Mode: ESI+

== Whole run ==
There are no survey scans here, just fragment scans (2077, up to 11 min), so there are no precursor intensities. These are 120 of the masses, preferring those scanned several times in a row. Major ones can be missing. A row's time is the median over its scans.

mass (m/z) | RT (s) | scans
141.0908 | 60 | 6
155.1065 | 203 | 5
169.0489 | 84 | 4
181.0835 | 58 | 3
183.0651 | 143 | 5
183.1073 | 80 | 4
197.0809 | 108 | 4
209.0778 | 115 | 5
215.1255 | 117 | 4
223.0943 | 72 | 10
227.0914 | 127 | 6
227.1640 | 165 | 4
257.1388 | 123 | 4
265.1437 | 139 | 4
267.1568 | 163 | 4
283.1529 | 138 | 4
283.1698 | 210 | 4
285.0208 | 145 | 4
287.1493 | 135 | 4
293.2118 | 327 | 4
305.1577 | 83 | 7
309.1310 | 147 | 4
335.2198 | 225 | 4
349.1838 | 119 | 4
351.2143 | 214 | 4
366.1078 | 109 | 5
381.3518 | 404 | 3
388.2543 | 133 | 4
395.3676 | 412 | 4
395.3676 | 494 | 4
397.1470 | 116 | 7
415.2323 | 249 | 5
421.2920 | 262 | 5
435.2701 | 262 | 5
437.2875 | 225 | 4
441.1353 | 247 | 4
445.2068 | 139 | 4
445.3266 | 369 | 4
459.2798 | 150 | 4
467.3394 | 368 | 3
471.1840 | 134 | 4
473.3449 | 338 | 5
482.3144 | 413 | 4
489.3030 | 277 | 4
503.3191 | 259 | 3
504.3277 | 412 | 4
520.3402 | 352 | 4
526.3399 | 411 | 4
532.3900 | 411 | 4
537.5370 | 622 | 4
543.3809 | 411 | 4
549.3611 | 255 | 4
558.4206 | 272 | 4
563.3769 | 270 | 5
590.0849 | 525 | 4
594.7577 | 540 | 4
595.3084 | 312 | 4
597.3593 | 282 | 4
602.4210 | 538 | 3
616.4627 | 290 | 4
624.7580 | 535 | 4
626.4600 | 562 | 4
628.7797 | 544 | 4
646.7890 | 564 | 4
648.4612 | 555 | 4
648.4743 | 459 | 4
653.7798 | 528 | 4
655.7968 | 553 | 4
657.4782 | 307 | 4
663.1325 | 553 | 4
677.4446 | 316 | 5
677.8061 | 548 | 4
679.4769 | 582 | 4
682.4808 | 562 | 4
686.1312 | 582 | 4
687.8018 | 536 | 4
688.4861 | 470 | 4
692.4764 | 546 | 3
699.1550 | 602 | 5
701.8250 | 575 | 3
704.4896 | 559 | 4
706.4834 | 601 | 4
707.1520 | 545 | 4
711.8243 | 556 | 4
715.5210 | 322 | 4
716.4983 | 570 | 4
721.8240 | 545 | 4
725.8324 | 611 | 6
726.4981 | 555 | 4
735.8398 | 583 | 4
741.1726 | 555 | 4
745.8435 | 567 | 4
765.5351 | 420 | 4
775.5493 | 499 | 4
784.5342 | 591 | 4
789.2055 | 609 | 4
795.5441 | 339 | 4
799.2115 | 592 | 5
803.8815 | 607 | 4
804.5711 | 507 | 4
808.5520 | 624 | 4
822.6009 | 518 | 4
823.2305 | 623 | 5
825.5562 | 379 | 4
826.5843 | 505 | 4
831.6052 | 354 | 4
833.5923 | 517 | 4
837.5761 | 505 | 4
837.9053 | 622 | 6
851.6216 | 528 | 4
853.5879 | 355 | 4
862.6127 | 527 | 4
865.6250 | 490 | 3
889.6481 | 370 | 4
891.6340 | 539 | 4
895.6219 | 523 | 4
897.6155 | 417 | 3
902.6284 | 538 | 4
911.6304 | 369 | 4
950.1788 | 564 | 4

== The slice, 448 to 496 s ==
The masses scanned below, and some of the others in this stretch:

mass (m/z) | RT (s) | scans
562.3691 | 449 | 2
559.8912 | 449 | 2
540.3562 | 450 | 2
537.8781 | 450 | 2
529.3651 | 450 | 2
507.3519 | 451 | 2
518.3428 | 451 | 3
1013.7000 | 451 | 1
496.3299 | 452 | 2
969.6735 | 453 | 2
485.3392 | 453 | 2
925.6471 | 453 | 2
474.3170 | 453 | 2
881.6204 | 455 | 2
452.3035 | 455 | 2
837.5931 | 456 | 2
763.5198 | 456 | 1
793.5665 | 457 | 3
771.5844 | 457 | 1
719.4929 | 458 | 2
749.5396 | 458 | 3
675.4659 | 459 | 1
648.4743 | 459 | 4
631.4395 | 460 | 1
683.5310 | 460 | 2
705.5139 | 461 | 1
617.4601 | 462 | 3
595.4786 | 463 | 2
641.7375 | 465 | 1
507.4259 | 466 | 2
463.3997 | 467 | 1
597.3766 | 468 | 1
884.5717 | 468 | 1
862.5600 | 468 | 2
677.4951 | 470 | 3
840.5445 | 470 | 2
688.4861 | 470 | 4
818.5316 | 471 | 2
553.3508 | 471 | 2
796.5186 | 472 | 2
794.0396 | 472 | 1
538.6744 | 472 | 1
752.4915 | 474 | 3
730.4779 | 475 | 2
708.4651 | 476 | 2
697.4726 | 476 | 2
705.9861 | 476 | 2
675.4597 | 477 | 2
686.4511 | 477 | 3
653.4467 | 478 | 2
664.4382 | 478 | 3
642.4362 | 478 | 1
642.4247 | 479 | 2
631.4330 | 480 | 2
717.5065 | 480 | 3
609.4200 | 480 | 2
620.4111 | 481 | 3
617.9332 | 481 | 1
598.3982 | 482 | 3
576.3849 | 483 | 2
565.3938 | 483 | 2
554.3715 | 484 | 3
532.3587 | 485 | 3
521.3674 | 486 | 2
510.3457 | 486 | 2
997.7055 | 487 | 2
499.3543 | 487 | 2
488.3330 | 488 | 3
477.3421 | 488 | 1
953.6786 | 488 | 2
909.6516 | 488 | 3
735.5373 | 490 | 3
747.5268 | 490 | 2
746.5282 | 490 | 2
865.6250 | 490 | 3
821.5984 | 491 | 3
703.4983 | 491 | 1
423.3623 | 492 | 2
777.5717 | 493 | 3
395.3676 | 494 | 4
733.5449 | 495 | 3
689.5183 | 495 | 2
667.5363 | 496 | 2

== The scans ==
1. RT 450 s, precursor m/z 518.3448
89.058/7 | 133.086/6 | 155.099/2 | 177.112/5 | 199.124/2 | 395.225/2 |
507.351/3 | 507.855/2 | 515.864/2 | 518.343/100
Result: Small ions: 133.086 C6H13O3+. Often a marker: 133.086 (polyethylene glycol unit); isomers are possible. No formula scored well. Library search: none.

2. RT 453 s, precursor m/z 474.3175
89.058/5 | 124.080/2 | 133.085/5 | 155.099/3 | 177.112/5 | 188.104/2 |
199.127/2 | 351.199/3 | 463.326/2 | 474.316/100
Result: No formula scored well. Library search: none.

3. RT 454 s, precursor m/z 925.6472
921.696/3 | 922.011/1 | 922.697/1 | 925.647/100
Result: Best ion formula, uncertain: C46H94NaO16+. This ion alone may not settle the call.

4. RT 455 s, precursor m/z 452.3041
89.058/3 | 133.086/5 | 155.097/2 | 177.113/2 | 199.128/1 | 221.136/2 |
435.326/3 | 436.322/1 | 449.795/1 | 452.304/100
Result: Small ions: 133.086 C6H13O3+. Often a marker: 133.086 (polyethylene glycol unit); isomers are possible. No formula scored well. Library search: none.

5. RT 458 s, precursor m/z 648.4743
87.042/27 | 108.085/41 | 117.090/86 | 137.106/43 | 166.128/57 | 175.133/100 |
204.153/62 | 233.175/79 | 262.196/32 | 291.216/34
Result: No formula scored well. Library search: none.

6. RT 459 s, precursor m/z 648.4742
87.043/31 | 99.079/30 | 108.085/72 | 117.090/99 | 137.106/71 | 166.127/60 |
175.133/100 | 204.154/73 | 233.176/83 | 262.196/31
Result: No formula scored well. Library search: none.

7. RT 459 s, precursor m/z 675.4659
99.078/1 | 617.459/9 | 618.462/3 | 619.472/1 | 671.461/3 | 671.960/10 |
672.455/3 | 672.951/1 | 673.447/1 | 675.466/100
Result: No formula scored well. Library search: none.

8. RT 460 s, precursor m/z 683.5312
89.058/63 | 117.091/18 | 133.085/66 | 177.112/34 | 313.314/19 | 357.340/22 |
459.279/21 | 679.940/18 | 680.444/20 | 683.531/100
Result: Best ion formula, uncertain: C36H75O11+. This scan alone may not settle the call.

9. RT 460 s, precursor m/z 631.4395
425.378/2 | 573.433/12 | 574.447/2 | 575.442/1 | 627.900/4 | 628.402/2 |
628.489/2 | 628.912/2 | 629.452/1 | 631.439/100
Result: Tentatively CCCCCCCCCCCCCCCCOCCOCCOCCOCCOCCOCCOCCOCC(=O)O or a related isomer (C32H64O10, [M+Na]+).

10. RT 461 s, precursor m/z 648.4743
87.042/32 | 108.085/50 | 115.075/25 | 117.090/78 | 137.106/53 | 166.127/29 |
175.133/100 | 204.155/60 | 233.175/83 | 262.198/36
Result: Small ions: 137.106 C8H13N2+, 115.075 C6H11O2+. No formula scored well. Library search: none.

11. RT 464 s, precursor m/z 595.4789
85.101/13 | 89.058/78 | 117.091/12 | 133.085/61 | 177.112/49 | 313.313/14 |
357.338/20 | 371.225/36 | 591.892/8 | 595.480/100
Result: Ion C32H67O9+, likely [M+H]+ of C32H66O9; structure open. Class: Organooxygen compounds.
Possible structures for C32H66O9 [M+H]+ (probability):
CCCCCCCCCCCCCCCCOCCOCCOCCOCCOCCOCCOCCOCCO (45%)
other (55%)

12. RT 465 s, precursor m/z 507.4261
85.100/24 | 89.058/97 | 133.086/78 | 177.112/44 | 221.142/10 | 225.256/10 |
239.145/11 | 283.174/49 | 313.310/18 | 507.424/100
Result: Ion C28H59O7+, likely [M+H]+ of C28H58O7; structure open. Class: Organooxygen compounds.
Possible structures for C28H58O7 [M+H]+ (probability):
CCCCCCCCCCCCCCCCOCCOCCOCCOCCOCCOCCO (38%)
other (62%)

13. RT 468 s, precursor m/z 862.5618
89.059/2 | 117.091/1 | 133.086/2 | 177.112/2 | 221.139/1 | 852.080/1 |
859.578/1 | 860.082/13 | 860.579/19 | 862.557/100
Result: Small ions: 133.086 C6H13O3+, 89.059 C4H9O2+. No formula scored well. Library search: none.

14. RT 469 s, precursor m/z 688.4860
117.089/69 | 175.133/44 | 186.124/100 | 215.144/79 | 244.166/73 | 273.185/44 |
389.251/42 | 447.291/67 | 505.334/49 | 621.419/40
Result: No formula scored well. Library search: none.

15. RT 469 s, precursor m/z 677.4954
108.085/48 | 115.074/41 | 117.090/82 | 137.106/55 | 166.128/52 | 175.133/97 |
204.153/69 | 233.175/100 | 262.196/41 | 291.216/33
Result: Small ions: 137.106 C8H13N2+. No formula scored well. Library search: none.

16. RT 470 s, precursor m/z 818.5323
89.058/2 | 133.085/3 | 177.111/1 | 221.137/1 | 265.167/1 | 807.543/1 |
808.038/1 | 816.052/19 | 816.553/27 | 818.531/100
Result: Best ion formula, uncertain: C46H77NO9P+. This scan alone may not settle the call.

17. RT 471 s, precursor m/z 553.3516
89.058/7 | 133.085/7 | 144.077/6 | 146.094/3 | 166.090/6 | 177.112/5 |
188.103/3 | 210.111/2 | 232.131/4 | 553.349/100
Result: Best ion formula, uncertain: C32H50NaO6+. This scan alone may not settle the call.

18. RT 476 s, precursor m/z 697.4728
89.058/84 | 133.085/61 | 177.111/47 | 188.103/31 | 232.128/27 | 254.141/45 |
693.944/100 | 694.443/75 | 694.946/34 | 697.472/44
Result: No formula scored well. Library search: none.

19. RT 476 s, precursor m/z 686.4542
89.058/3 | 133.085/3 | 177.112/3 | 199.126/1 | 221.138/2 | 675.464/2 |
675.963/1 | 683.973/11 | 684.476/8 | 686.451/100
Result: No formula scored well. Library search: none.

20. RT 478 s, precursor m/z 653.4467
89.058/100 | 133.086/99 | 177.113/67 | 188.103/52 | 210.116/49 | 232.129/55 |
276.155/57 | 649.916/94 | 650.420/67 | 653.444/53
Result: Small ions: 133.086 C6H13O3+. Often a marker: 133.086 (polyethylene glycol unit); isomers are possible. No formula scored well. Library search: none.

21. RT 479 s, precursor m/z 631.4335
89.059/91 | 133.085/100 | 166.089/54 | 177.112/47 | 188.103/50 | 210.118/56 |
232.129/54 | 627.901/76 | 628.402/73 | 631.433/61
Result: No formula scored well. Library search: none.

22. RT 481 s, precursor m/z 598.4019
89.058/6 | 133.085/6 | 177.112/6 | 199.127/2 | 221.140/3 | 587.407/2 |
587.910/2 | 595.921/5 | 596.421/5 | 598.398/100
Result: No formula scored well. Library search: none.

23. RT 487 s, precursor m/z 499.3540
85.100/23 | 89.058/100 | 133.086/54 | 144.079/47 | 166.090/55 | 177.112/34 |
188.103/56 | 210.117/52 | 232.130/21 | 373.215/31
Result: Small ions: 133.086 C6H13O3+, 85.100 C6H13+. Often a marker: 133.086 (polyethylene glycol unit); isomers are possible. No formula scored well. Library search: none.

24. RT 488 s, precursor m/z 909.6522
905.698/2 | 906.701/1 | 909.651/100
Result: Best ion formula, uncertain: C46H94NaO15+. This ion alone may not settle the call.

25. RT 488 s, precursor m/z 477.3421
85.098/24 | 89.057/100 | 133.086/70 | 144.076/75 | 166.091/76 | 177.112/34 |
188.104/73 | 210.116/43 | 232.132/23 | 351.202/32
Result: Small ions: 144.076 C5H10N3O2+, 133.086 C6H13O3+. Often a marker: 133.086 (polyethylene glycol unit); isomers are possible. No formula scored well. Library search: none.

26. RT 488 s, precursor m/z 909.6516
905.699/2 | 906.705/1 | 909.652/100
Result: Best ion formula, uncertain: C46H94NaO15+. This ion alone may not settle the call.

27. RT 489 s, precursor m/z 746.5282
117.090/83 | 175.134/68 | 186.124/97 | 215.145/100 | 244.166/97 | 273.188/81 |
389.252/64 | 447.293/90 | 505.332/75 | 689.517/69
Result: No formula scored well. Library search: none.

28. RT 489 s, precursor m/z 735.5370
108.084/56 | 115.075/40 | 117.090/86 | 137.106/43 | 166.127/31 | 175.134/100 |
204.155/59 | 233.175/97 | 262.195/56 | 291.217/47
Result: Small ions: 137.106 C8H13N2+. No formula scored well. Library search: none.

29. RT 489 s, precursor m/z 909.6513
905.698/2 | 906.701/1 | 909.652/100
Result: Best ion formula, uncertain: C46H94NaO15+. This ion alone may not settle the call.

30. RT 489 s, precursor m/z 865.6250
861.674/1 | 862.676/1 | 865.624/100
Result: Best ion formula, uncertain: C44H90NaO14+. This ion alone may not settle the call.

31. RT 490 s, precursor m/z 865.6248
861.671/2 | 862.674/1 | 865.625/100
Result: Best ion formula, uncertain: C44H90NaO14+. This ion alone may not settle the call.

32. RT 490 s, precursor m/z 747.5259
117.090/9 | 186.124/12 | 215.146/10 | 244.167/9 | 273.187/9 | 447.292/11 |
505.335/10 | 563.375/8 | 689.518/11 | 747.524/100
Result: No formula scored well. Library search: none.

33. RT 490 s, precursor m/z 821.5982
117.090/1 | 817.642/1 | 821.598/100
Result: Best ion formula, uncertain: C42H86NaO13+. This ion alone may not settle the call.

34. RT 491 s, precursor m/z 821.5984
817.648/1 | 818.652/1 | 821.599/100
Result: Best ion formula, uncertain: C42H86NaO13+. This ion alone may not settle the call.

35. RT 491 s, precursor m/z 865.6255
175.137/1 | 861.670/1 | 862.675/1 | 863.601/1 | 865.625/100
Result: Best ion formula, uncertain: C44H90NaO14+. This ion alone may not settle the call.

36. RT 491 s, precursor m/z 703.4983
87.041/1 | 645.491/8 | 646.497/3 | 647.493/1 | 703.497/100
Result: Tentatively CCCCCCCCCCCCCCCCCCOCCOCCOCCOCCOCCOCCOCCOCCOCC(=O)O or a related isomer (C36H72O11, [M+Na]+).

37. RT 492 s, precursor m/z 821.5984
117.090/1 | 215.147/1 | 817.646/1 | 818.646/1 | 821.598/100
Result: Best ion formula, uncertain: C42H86NaO13+. This ion alone may not settle the call.

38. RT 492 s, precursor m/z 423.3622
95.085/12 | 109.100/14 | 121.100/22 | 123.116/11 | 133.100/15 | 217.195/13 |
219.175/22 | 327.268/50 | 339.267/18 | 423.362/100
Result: Ion C30H47O+, likely [M+H]+ of C30H46O; structure open.

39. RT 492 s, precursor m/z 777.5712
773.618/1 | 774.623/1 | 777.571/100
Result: Best ion formula, uncertain: C40H82NaO12+. This ion alone may not settle the call.

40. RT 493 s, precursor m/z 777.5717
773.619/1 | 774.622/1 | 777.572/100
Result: Best ion formula, uncertain: C40H82NaO12+. This ion alone may not settle the call.

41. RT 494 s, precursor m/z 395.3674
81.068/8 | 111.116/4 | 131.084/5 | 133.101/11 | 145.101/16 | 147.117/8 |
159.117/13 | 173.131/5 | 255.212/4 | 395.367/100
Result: Best ion formula, uncertain: C29H47+. Class: Steroids and steroid derivatives.
Possible structures (probability):
Ikshusterol, CCC(CCC(C)C1CCC2C3C(O)C=C4CC(O)CCC4(C)C3CCC12C)C(C)C as [M+H-2H2O]+ (19%)
Stigmast-4-ene-3,6-diol, CCC(CCC(C)C1CCC2C3CC(O)C4=CC(O)CCC4(C)C3CCC12C)C(C)C as [M+H-2H2O]+ (4%)
CCC(CCC(C)C1CCC2C3C=CC4=CC=CCC4(C)C3CCC12C)C(C)C as [M+H]+ (4%)
other (73%)

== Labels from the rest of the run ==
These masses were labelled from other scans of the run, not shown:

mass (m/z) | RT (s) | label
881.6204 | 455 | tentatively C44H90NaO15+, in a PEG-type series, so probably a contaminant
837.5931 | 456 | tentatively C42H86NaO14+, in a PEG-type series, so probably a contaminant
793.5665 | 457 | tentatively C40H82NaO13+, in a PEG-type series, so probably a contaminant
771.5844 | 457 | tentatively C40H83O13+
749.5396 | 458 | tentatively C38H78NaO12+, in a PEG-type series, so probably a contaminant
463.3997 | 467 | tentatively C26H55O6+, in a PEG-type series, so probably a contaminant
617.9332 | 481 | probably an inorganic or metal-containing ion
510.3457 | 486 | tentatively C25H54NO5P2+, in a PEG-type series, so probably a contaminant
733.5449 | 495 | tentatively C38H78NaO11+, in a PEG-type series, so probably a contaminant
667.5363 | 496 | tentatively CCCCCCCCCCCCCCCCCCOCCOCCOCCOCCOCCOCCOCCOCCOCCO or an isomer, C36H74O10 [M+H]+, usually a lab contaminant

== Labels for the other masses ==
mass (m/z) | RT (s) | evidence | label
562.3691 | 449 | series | likely an ethoxylated polymer, in a series with steps of C2H4O
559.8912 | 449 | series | likely an ethoxylated polymer, in a series with steps of C2H4O
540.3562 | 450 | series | likely an ethoxylated polymer, in a series with steps of C2H4O
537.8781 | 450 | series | likely an ethoxylated polymer, in a series with steps of C2H4O
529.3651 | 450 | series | likely an ethoxylated polymer, in a series with steps of C2H4O
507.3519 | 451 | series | likely an ethoxylated polymer, in a series with steps of C2H4O
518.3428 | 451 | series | likely an ethoxylated polymer, in a series with steps of C2H4O
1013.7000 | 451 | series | likely an ethoxylated polymer, in a series with steps of C2H4O
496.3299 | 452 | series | likely an ethoxylated polymer, in a series with steps of C2H4O
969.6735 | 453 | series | likely an ethoxylated polymer, in a series with steps of C2H4O
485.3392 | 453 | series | likely an ethoxylated polymer, in a series with steps of C2H4O
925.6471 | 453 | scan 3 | tentatively C46H94NaO16+, in a PEG-type series, so probably a contaminant
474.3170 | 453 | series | likely an ethoxylated polymer, in a series with steps of C2H4O
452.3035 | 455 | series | likely an ethoxylated polymer, in a series with steps of C2H4O
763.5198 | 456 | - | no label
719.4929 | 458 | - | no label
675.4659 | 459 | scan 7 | no label
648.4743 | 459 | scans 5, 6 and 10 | no label
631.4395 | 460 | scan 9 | tentatively CCCCCCCCCCCCCCCCOCCOCCOCCOCCOCCOCCOCCOCC(=O)O or an isomer, C32H64O10 [M+Na]+, usually a lab contaminant
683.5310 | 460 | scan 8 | tentatively C36H75O11+, in a PEG-type series, so probably a contaminant
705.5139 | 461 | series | likely an ethoxylated polymer, in a series with steps of C2H4O
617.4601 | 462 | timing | probably [M+Na]+ of the molecule that gives 595.4786 (C32H66O9), in a PEG-type series, so probably a contaminant
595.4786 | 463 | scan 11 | probably C32H66O9 [M+H]+, in a PEG-type series, so probably a contaminant
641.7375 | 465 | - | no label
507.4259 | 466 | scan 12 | probably C28H58O7 [M+H]+, in a PEG-type series, so probably a contaminant
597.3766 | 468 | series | likely an ethoxylated polymer, in a series with steps of C2H4O
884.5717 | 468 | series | likely an ethoxylated polymer, in a series with steps of C2H4O
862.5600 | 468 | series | likely an ethoxylated polymer, in a series with steps of C2H4O
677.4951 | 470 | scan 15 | no label
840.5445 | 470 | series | likely an ethoxylated polymer, in a series with steps of C2H4O
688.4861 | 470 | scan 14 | no label
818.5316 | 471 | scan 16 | tentatively C46H77NO9P+, in a PEG-type series, so probably a contaminant
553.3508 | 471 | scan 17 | tentatively C32H50NaO6+, in a PEG-type series, so probably a contaminant
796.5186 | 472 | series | likely an ethoxylated polymer, in a series with steps of C2H4O
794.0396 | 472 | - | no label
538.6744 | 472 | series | likely an ethoxylated polymer, in a series with steps of C2H4O
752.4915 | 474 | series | likely an ethoxylated polymer, in a series with steps of C2H4O
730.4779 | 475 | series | likely an ethoxylated polymer, in a series with steps of C2H4O
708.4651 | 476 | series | likely an ethoxylated polymer, in a series with steps of C2H4O
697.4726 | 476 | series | likely an ethoxylated polymer, in a series with steps of C2H4O
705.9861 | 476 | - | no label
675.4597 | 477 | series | likely an ethoxylated polymer, in a series with steps of C2H4O
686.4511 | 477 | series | likely an ethoxylated polymer, in a series with steps of C2H4O
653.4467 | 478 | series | likely an ethoxylated polymer, in a series with steps of C2H4O
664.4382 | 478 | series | likely an ethoxylated polymer, in a series with steps of C2H4O
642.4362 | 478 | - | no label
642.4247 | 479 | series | likely an ethoxylated polymer, in a series with steps of C2H4O
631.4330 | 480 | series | likely an ethoxylated polymer, in a series with steps of C2H4O
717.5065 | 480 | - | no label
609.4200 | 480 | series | likely an ethoxylated polymer, in a series with steps of C2H4O
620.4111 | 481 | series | likely an ethoxylated polymer, in a series with steps of C2H4O
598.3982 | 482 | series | likely an ethoxylated polymer, in a series with steps of C2H4O
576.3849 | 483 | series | likely an ethoxylated polymer, in a series with steps of C2H4O
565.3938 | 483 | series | likely an ethoxylated polymer, in a series with steps of C2H4O
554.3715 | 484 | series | likely an ethoxylated polymer, in a series with steps of C2H4O
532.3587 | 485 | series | likely an ethoxylated polymer, in a series with steps of C2H4O
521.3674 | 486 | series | likely an ethoxylated polymer, in a series with steps of C2H4O
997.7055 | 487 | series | likely an ethoxylated polymer, in a series with steps of C2H4O
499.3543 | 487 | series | likely an ethoxylated polymer, in a series with steps of C2H4O
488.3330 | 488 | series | likely an ethoxylated polymer, in a series with steps of C2H4O
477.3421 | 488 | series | likely an ethoxylated polymer, in a series with steps of C2H4O
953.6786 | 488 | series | likely an ethoxylated polymer, in a series with steps of C2H4O
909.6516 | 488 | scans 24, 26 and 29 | tentatively C46H94NaO15+, in a PEG-type series, so probably a contaminant
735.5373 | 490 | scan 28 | no label
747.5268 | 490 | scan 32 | no label
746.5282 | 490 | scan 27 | no label
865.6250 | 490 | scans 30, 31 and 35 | tentatively C44H90NaO14+, in a PEG-type series, so probably a contaminant
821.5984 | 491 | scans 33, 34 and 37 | tentatively C42H86NaO13+, in a PEG-type series, so probably a contaminant
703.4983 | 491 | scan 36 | tentatively CCCCCCCCCCCCCCCCCCOCCOCCOCCOCCOCCOCCOCCOCCOCC(=O)O or an isomer, C36H72O11 [M+Na]+, usually a lab contaminant
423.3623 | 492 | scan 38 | probably C30H46O [M+H]+
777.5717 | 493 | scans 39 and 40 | tentatively C40H82NaO12+, in a PEG-type series, so probably a contaminant
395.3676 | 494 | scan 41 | tentatively C29H47+
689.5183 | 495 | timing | probably [M+Na]+ of the molecule that gives 667.5363 (C36H74O10), usually a lab contaminant

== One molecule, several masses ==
- At 463 s, 2 masses probably come from one molecule, C32H66O9, in a PEG-type series, so probably a contaminant: 595.4786 [M+H]+ and 617.4601 [M+Na]+.
- At 496 s, 2 masses probably come from one molecule, tentatively CCCCCCCCCCCCCCCCCCOCCOCCOCCOCCOCCOCCOCCOCCOCCO or an isomer (C36H74O10), usually a lab contaminant: 667.5363 [M+H]+ and 689.5183 [M+Na]+.